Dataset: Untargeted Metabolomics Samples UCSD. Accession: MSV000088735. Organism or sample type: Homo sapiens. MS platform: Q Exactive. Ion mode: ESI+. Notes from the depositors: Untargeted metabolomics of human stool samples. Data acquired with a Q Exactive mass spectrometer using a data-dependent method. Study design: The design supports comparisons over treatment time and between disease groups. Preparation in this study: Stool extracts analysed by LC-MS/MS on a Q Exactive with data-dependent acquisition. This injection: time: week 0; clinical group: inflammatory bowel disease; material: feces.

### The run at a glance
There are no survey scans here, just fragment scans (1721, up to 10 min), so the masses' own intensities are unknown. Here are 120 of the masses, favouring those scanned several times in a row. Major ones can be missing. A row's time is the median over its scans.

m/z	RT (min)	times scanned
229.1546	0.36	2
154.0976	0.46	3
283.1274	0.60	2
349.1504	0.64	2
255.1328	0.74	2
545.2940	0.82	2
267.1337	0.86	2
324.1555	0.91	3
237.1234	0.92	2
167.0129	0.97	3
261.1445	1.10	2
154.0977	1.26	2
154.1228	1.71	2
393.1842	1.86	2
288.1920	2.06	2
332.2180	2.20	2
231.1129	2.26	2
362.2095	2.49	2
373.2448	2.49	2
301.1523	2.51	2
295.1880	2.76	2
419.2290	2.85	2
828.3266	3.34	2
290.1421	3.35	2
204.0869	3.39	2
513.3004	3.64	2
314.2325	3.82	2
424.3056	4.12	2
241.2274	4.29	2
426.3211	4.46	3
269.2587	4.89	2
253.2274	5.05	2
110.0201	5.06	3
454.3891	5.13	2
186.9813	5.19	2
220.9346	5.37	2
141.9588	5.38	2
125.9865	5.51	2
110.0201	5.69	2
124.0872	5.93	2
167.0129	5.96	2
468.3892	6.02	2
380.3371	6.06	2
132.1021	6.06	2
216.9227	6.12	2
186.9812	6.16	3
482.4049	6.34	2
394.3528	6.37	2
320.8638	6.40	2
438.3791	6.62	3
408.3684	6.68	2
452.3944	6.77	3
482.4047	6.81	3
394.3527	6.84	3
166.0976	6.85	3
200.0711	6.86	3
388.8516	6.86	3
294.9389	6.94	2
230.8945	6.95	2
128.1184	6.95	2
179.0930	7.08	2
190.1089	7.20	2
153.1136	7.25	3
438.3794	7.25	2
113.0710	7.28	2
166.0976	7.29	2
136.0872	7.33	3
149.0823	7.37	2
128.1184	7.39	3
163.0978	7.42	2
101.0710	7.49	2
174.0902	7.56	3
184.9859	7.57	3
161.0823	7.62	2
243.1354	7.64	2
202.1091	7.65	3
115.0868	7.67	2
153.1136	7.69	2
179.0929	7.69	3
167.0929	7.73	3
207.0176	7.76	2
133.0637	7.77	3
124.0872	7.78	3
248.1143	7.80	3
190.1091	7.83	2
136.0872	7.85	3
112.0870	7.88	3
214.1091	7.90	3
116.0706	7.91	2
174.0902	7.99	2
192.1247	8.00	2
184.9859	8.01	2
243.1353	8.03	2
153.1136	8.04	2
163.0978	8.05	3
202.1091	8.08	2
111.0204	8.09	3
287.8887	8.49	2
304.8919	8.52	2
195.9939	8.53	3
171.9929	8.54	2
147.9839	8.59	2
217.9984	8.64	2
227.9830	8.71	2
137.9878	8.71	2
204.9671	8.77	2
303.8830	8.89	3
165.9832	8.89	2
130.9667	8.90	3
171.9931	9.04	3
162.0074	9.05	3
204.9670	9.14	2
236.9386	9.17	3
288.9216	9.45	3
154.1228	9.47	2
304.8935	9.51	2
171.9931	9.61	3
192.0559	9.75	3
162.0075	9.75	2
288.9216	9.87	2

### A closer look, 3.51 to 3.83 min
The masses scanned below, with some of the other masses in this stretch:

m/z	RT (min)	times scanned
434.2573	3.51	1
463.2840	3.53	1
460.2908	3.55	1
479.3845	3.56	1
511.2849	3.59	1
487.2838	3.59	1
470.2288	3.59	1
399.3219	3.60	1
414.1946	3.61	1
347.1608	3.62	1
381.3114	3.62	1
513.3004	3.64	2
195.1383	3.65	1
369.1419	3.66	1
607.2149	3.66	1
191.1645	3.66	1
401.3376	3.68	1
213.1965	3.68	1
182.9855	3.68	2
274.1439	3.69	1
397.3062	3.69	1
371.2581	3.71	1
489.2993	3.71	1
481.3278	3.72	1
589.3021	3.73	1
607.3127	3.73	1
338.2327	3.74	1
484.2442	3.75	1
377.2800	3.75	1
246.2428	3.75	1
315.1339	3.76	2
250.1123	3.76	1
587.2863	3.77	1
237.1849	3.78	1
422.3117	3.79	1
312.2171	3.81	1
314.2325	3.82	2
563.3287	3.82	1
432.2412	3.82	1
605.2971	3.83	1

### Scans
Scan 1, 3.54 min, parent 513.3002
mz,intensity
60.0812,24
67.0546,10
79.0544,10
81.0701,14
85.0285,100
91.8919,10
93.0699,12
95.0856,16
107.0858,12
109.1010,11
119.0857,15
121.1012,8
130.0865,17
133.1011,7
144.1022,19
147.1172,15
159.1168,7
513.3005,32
Low-mass fragments fit 159.1168 C12H15+, 147.1172 C11H15+, 144.1022 C7H14NO2+, 133.1011 C10H13+, 130.0865 C6H12NO2+, 121.1012 C9H13+, 119.0857 C9H11+, 109.1010 C8H13+, 107.0858 C8H11+, 95.0856 C7H11+, 93.0699 C7H9+, 85.0285 C4H5O2+, 81.0701 C6H9+, 79.0544 C6H7+, 67.0546 C5H7+, 60.0812 C3H10N+. Commonly read as 85.0285 (the acylcarnitine marker), though other structures fit. No formula scored well. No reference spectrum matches.

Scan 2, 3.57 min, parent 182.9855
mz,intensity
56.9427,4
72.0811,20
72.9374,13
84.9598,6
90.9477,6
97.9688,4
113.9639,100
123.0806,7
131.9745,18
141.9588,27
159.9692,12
Reads as inorganic or metal-containing ion.

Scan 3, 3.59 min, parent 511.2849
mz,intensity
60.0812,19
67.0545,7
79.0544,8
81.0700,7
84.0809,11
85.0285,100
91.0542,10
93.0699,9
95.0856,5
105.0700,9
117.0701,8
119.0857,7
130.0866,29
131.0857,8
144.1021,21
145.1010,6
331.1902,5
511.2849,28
Low-mass fragments fit 145.1010 C11H13+, 144.1021 C7H14NO2+, 131.0857 C10H11+, 130.0866 C6H12NO2+, 119.0857 C9H11+, 117.0701 C9H9+, 105.0700 C8H9+, 95.0856 C7H11+, 93.0699 C7H9+, 91.0542 C7H7+, 85.0285 C4H5O2+, 84.0809 C5H10N+, 81.0700 C6H9+, 79.0544 C6H7+, 67.0545 C5H7+, 60.0812 C3H10N+. Commonly read as 85.0285 (the acylcarnitine marker), though other structures fit. Candidate ion formulas, none certain: C22H43N2O11+ 0.09. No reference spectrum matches.

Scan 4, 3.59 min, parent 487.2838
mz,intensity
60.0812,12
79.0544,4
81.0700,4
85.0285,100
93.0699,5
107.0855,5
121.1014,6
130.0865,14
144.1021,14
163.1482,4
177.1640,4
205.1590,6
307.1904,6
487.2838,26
Candidate ion formulas, none certain: C24H43N2O6S+ 0.62. If C24H43N2O6S+: assigned product ions: 307.1904 C18H27O4+, 205.1590 C14H21O+, 177.1640 C13H21+, 163.1482 C12H19+, 144.1021 C7H14NO2+, 130.0865 C6H12NO2+, 121.1014 C9H13+, 107.0855 C8H11+, 93.0699 C7H9+, 85.0285 C4H5O2+, 81.0700 C6H9+, 79.0544 C6H7+, 60.0812 C3H10N+. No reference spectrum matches.

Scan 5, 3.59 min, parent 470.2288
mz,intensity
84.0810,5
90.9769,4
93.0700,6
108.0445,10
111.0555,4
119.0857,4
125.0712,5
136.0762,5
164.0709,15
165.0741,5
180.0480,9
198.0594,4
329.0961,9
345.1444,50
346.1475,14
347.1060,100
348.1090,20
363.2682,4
Tentative composition C25H32N3O6+. Another ion of the same compound would help confirm this. Some main peaks are unassigned, so the spectrum may be mixed.

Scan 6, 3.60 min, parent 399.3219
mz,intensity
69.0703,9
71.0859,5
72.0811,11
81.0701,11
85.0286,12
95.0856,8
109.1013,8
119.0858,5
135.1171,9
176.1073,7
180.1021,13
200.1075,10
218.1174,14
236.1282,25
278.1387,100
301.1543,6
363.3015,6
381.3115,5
The ion is C22H43N2O4+. Another ion of the same compound would help confirm this. Some main peaks are unassigned, so the spectrum may be mixed.

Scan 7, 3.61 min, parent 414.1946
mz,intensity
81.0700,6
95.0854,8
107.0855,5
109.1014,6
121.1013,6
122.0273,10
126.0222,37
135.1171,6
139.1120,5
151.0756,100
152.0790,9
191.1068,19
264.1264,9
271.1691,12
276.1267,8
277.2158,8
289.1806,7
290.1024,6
C20H32NO6S+; most likely C20H31NO6S as [M+H]+. No structure assigned. Likely class: Benzopyrans.
Fragment ions: 289.1806 = C18H25O3+; 277.2158 = C18H29O2+; 276.1267 = C12H22NO4S+; 271.1691 = C18H23O2+; 264.1264 = C11H22NO4S+; 191.1068 = C12H15O2+; 151.0756 = C9H11O2+; 139.1120 = C9H15O+; 135.1171 = C10H15+; 126.0222 = C2H8NO3S+; 122.0273 = C3H8NO2S+; 121.1013 = C9H13+; 109.1014 = C8H13+; 107.0855 = C8H11+; 95.0854 = C7H11+; 81.0700 = C6H9+
Candidates for C20H31NO6S [M+H]+, with the chance of each: Cc1c(O)cc2c(c1C)OC(C)(CCCC(C)C(=O)NCCS(=O)(=O)O)CC2 (in silico): 21%; something else: 79%

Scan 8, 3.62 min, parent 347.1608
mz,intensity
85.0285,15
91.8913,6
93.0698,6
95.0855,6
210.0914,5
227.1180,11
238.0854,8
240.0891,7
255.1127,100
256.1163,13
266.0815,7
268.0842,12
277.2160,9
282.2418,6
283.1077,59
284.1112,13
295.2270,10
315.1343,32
Tentative composition C18H23N2O5+. This scan alone may not settle the call.
Fragment ions: 315.1343 = C17H19N2O4+; 283.1077 = C16H15N2O3+; 268.0842 = C15H12N2O3+•; 266.0815 = C16H12NO3+; 255.1127 = C15H15N2O2+; 227.1180 = C14H15N2O+; 210.0914 = C14H12NO+; 95.0855 = C7H11+; 93.0698 = C7H9+; 85.0285 = C4H5O2+

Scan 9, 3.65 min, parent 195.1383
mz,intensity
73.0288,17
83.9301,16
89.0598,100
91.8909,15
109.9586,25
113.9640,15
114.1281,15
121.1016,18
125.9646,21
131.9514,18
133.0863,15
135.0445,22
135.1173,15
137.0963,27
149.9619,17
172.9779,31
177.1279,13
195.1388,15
C12H19O2+; most likely C12H18O2 as [M+H]+. No structure assigned.

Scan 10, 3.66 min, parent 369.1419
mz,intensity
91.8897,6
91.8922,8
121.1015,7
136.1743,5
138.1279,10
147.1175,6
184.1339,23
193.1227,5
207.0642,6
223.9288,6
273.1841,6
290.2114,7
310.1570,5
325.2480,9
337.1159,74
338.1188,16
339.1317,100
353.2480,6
Losses from the precursor: CH2O to 339.1317, CH4O to 337.1159. Low-mass fragments fit 138.1279 C9H16N+, 121.1015 C9H13+. Candidate ion formulas, none certain: C18H22N2NaO5+ 0.11. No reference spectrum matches.

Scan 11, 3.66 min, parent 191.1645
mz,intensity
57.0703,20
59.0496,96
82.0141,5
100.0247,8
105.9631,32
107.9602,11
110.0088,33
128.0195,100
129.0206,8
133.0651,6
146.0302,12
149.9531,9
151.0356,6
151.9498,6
C10H23O3+; most likely C10H22O3 as [M+H]+. No structure assigned. Some main peaks are unassigned, so the spectrum may be mixed.

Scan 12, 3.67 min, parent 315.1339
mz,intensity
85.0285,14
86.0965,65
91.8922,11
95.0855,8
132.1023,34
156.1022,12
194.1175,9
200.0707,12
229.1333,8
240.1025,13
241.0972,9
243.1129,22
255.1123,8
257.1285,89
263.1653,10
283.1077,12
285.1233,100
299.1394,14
The ion is C17H19N2O4+. This scan alone may not settle the call.
Fragment ions: 285.1233 = C16H17N2O3+; 283.1077 = C16H15N2O3+; 257.1285 = C15H17N2O2+; 255.1123 = C15H15N2O2+; 243.1129 = C14H15N2O2+; 241.0972 = C14H13N2O2+; 240.1025 = C15H14NO2+; 229.1333 = C14H17N2O+; 200.0707 = C12H10NO2+; 194.1175 = C11H16NO2+; 156.1022 = C8H14NO2+; 95.0855 = C7H11+; 86.0965 = C5H12N+; 85.0285 = C4H5O2+

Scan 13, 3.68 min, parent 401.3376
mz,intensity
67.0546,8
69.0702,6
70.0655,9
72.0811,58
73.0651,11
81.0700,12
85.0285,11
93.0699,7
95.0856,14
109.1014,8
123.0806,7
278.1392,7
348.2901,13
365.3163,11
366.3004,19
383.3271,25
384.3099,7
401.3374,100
C22H45N2O4+; most likely C22H44N2O4 as [M+H]+. No structure assigned.
Fragment ions: 401.3374 = precursor; 383.3271 = C22H43N2O3+; 366.3004 = C22H40NO3+; 365.3163 = C22H41N2O2+; 348.2901 = C22H38NO2+; 123.0806 = C8H11O+; 109.1014 = C8H13+; 95.0856 = C7H11+; 93.0699 = C7H9+; 85.0285 = C4H5O2+; 81.0700 = C6H9+; 73.0651 = C4H9O+; 72.0811 = C4H10N+; 70.0655 = C4H8N+; 69.0702 = C5H9+; 67.0546 = C5H7+

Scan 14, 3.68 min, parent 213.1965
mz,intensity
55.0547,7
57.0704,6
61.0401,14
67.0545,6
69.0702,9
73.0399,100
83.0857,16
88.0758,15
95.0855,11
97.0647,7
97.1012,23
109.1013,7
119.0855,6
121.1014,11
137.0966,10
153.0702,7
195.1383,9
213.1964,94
C12H25N2O+; most likely C12H24N2O as [M+H]+. No structure assigned.
Fragment ions: 213.1964 = precursor; 121.1014 = C9H13+; 109.1013 = C8H13+; 97.1012 = C7H13+; 97.0647 = C6H9O+; 95.0855 = C7H11+; 88.0758 = C4H10NO+; 83.0857 = C6H11+; 73.0399 = C2H5N2O+; 69.0702 = C5H9+; 67.0545 = C5H7+; 57.0704 = C4H9+; 55.0547 = C4H7+

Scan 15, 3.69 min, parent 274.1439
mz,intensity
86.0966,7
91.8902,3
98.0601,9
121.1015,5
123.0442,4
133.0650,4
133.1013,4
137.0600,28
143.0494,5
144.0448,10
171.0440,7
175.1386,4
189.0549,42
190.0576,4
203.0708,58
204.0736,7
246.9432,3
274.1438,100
C16H20NO3+; most likely C16H19NO3 as [M+H]+. No structure assigned.
Fragment ions: 274.1438 = precursor; 203.0708 = C12H11O3+; 189.0549 = C11H9O3+; 171.0440 = C11H7O2+; 144.0448 = C9H6NO+; 143.0494 = C10H7O+; 137.0600 = C8H9O2+; 133.1013 = C10H13+; 133.0650 = C9H9O+; 123.0442 = C7H7O2+; 121.1015 = C9H13+; 98.0601 = C5H8NO+; 86.0966 = C5H12N+
Candidates for C16H19NO3 [M+H]+, with the chance of each: O=C(C=CC=Cc1ccc(O)c(O)c1)N1CCCCC1: 48%; something else: 52%

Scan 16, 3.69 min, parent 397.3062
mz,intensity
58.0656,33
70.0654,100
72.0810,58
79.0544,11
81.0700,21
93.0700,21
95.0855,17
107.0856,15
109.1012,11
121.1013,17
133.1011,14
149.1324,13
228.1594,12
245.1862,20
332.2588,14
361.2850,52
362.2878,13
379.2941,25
C22H41N2O4+; most likely C22H40N2O4 as [M+H]+. No structure assigned.
Fragment ions: 361.2850 = C22H37N2O2+; 332.2588 = C21H34NO2+; 245.1862 = C12H25N2O3+; 228.1594 = C12H22NO3+; 149.1324 = C11H17+; 133.1011 = C10H13+; 121.1013 = C9H13+; 109.1012 = C8H13+; 107.0856 = C8H11+; 95.0855 = C7H11+; 93.0700 = C7H9+; 81.0700 = C6H9+; 79.0544 = C6H7+; 72.0810 = C4H10N+; 70.0654 = C4H8N+; 58.0656 = C3H8N+

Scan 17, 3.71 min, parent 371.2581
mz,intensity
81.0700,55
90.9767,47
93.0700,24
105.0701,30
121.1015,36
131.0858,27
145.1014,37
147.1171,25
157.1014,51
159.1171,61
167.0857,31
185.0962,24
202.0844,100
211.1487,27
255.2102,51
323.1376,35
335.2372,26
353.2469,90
The ion is C24H35O3+.
Fragment ions: 353.2469 = C24H33O2+; 335.2372 = C24H31O+; 255.2102 = C19H27+; 211.1487 = C16H19+; 185.0962 = C13H13O+; 167.0857 = C13H11+; 159.1171 = C12H15+; 157.1014 = C12H13+; 147.1171 = C11H15+; 145.1014 = C11H13+; 131.0858 = C10H11+; 121.1015 = C9H13+; 105.0701 = C8H9+; 93.0700 = C7H9+; 81.0700 = C6H9+
Candidates for C24H34O3 [M+H]+, with the chance of each: CC1(C2CCC3C4CC=C5CC(O)CCC5(C)C4CCC32C)C=CC(=O)O1: 7%; 3beta-Hydroxychola-5,16,22-trien-24-oic Acid, CC(C=CC(=O)O)C1=CCC2C3CC=C4CC(O)CCC4(C)C3CCC12C: 7%; something else: 86%

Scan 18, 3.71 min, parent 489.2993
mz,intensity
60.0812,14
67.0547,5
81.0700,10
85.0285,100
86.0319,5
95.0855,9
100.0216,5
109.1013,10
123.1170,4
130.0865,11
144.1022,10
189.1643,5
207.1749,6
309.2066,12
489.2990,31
Low-mass fragments fit 144.1022 C7H14NO2+, 130.0865 C6H12NO2+, 109.1013 C8H13+, 95.0855 C7H11+, 85.0285 C4H5O2+, 81.0700 C6H9+, 60.0812 C3H10N+. Commonly read as 85.0285 (the acylcarnitine marker), though other structures fit. Candidate ion formulas, none certain: C24H45N2O6S+ 0.37. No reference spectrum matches.

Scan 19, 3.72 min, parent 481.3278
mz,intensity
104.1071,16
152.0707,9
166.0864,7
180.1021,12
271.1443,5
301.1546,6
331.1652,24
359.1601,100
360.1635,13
Tentative composition C26H45N2O6+. This scan alone may not settle the call. Some main peaks are unassigned, so the spectrum may be mixed.

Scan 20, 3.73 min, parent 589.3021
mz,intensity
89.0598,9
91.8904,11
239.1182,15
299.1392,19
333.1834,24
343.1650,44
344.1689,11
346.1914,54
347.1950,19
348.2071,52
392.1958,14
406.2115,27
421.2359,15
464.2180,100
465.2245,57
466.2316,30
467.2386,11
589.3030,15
C33H41N4O6+; most likely C33H40N4O6 as [M+H]+. No structure assigned.
Fragment ions: 589.3030 = precursor; 464.2180 = C26H30N3O5+; 421.2359 = C25H31N3O3+•; 348.2071 = C22H26N3O+; 346.1914 = C22H24N3O+; 343.1650 = C19H23N2O4+; 333.1834 = C21H23N3O+•; 299.1392 = C17H19N2O3+; 239.1182 = C15H15N2O+
Candidates for C33H40N4O6 [M+H]+, with the chance of each: CC=C1C(=CC2=NC(=Cc3[nH]c(CC4NC(=O)C(CC)=C4C)c(C)c3CCC(=O)O)C(CCC(=O)O)=C2C)NC(=O)C1C (in silico): 13%; something else: 87%

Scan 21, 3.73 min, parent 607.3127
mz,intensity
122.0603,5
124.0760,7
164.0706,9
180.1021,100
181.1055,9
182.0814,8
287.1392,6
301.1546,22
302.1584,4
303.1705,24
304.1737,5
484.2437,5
C33H43N4O7+; most likely C33H42N4O7 as [M+H]+. No structure assigned.
Fragment ions: 484.2437 = C26H34N3O6+; 303.1705 = C17H23N2O3+; 301.1546 = C17H21N2O3+; 287.1392 = C16H19N2O3+; 182.0814 = C9H12NO3+; 180.1021 = C10H14NO2+; 164.0706 = C9H10NO2+; 124.0760 = C7H10NO+; 122.0603 = C7H8NO+

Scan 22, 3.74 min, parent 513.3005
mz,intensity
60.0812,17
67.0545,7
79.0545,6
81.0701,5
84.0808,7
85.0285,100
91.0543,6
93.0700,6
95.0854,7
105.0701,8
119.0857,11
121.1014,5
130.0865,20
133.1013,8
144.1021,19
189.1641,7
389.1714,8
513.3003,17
Low-mass fragments fit 144.1021 C7H14NO2+, 133.1013 C10H13+, 130.0865 C6H12NO2+, 121.1014 C9H13+, 119.0857 C9H11+, 105.0701 C8H9+, 95.0854 C7H11+, 93.0700 C7H9+, 91.0543 C7H7+, 85.0285 C4H5O2+, 84.0808 C5H10N+, 81.0701 C6H9+, 79.0545 C6H7+, 67.0545 C5H7+, 60.0812 C3H10N+. Commonly read as 85.0285 (the acylcarnitine marker), though other structures fit. No formula scored well. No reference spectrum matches.

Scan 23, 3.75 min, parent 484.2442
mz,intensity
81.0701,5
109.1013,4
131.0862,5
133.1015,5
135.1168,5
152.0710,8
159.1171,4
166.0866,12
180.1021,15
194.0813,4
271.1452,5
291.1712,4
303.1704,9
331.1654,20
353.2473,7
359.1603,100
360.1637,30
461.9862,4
C26H34N3O6+; most likely C26H33N3O6 as [M+H]+. No structure assigned. Likely class: Tetrapyrroles and derivatives.
Fragment ions: 359.1603 = C19H23N2O5+; 353.2473 = C24H33O2+; 331.1654 = C18H23N2O4+; 303.1704 = C17H23N2O3+; 291.1712 = C16H23N2O3+; 271.1452 = C16H19N2O2+; 194.0813 = C10H12NO3+; 180.1021 = C10H14NO2+; 166.0866 = C9H12NO2+; 159.1171 = C12H15+; 152.0710 = C8H10NO2+; 135.1168 = C10H15+; 133.1015 = C10H13+; 131.0862 = C10H11+; 109.1013 = C8H13+; 81.0701 = C6H9+

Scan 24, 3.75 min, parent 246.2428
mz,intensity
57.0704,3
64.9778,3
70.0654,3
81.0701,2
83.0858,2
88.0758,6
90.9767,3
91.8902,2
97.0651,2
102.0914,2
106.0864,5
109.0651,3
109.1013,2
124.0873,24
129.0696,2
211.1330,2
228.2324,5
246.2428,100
The ion is C14H32NO2+.

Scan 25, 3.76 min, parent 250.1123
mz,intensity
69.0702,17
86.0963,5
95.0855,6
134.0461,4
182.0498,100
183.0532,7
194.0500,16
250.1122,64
[M+H]+ of C11H15N5S; best candidate, uncertain: N-(3-methylbut-2-enyl)-2-methylsulfanyl-7H-purin-6-amine, CSc1nc(NCC=C(C)C)c2[nH]cnc2n1.
Fragment ions: 250.1122 = precursor; 194.0500 = C7H8N5S+; 182.0498 = C6H8N5S+; 134.0461 = C5H4N5+; 95.0855 = C7H11+; 86.0963 = C5H12N+; 69.0702 = C5H9+
Candidates for C11H15N5S [M+H]+, with the chance of each: N-(3-methylbut-2-enyl)-2-methylsulfanyl-7H-purin-6-amine, CSc1nc(NCC=C(C)C)c2[nH]cnc2n1: 60%; something else: 40%

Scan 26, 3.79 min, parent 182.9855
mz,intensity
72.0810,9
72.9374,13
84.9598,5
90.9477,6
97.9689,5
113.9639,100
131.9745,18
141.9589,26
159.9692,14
Reads as inorganic or metal-containing ion.

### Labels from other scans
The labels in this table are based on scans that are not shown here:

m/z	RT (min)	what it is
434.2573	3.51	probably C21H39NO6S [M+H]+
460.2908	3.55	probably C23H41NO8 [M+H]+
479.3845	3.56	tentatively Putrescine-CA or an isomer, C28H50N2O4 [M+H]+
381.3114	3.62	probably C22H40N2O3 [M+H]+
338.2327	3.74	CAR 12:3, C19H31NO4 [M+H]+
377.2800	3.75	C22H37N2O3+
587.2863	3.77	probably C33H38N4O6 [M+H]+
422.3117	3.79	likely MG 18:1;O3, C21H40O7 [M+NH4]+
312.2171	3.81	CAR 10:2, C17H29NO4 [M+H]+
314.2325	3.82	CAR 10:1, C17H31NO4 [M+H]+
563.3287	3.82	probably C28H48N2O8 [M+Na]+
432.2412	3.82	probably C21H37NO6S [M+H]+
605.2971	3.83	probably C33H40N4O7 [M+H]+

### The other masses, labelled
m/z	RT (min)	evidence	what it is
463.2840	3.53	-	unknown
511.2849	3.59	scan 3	unknown
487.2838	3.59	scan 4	unknown
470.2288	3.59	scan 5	tentatively C25H32N3O6+ (the spectrum may be mixed)
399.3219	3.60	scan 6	probably C22H43N2O4+ (the spectrum may be mixed)
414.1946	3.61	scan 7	probably C20H31NO6S [M+H]+
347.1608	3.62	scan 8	tentatively C18H23N2O5+
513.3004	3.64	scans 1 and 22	unknown
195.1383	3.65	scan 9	probably C12H18O2 [M+H]+
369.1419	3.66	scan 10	unknown
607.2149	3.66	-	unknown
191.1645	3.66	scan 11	probably C10H22O3 [M+H]+ (the spectrum may be mixed)
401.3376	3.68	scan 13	probably C22H44N2O4 [M+H]+
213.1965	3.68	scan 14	probably C12H24N2O [M+H]+
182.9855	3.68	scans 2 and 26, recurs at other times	probably an inorganic or metal-containing ion (perhaps background, or a peak's tail)
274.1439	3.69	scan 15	probably C16H19NO3 [M+H]+
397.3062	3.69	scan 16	probably C22H40N2O4 [M+H]+
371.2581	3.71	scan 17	C24H35O3+
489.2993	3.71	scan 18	unknown
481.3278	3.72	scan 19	tentatively C26H45N2O6+ (the spectrum may be mixed)
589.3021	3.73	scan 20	probably C33H40N4O6 [M+H]+
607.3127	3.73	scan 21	probably C33H42N4O7 [M+H]+
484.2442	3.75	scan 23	probably C26H33N3O6 [M+H]+
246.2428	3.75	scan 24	probably C14H32NO2+
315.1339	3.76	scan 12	probably C17H19N2O4+
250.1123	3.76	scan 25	tentatively N-(3-methylbut-2-enyl)-2-methylsulfanyl-7H-purin-6-amine, C11H15N5S [M+H]+
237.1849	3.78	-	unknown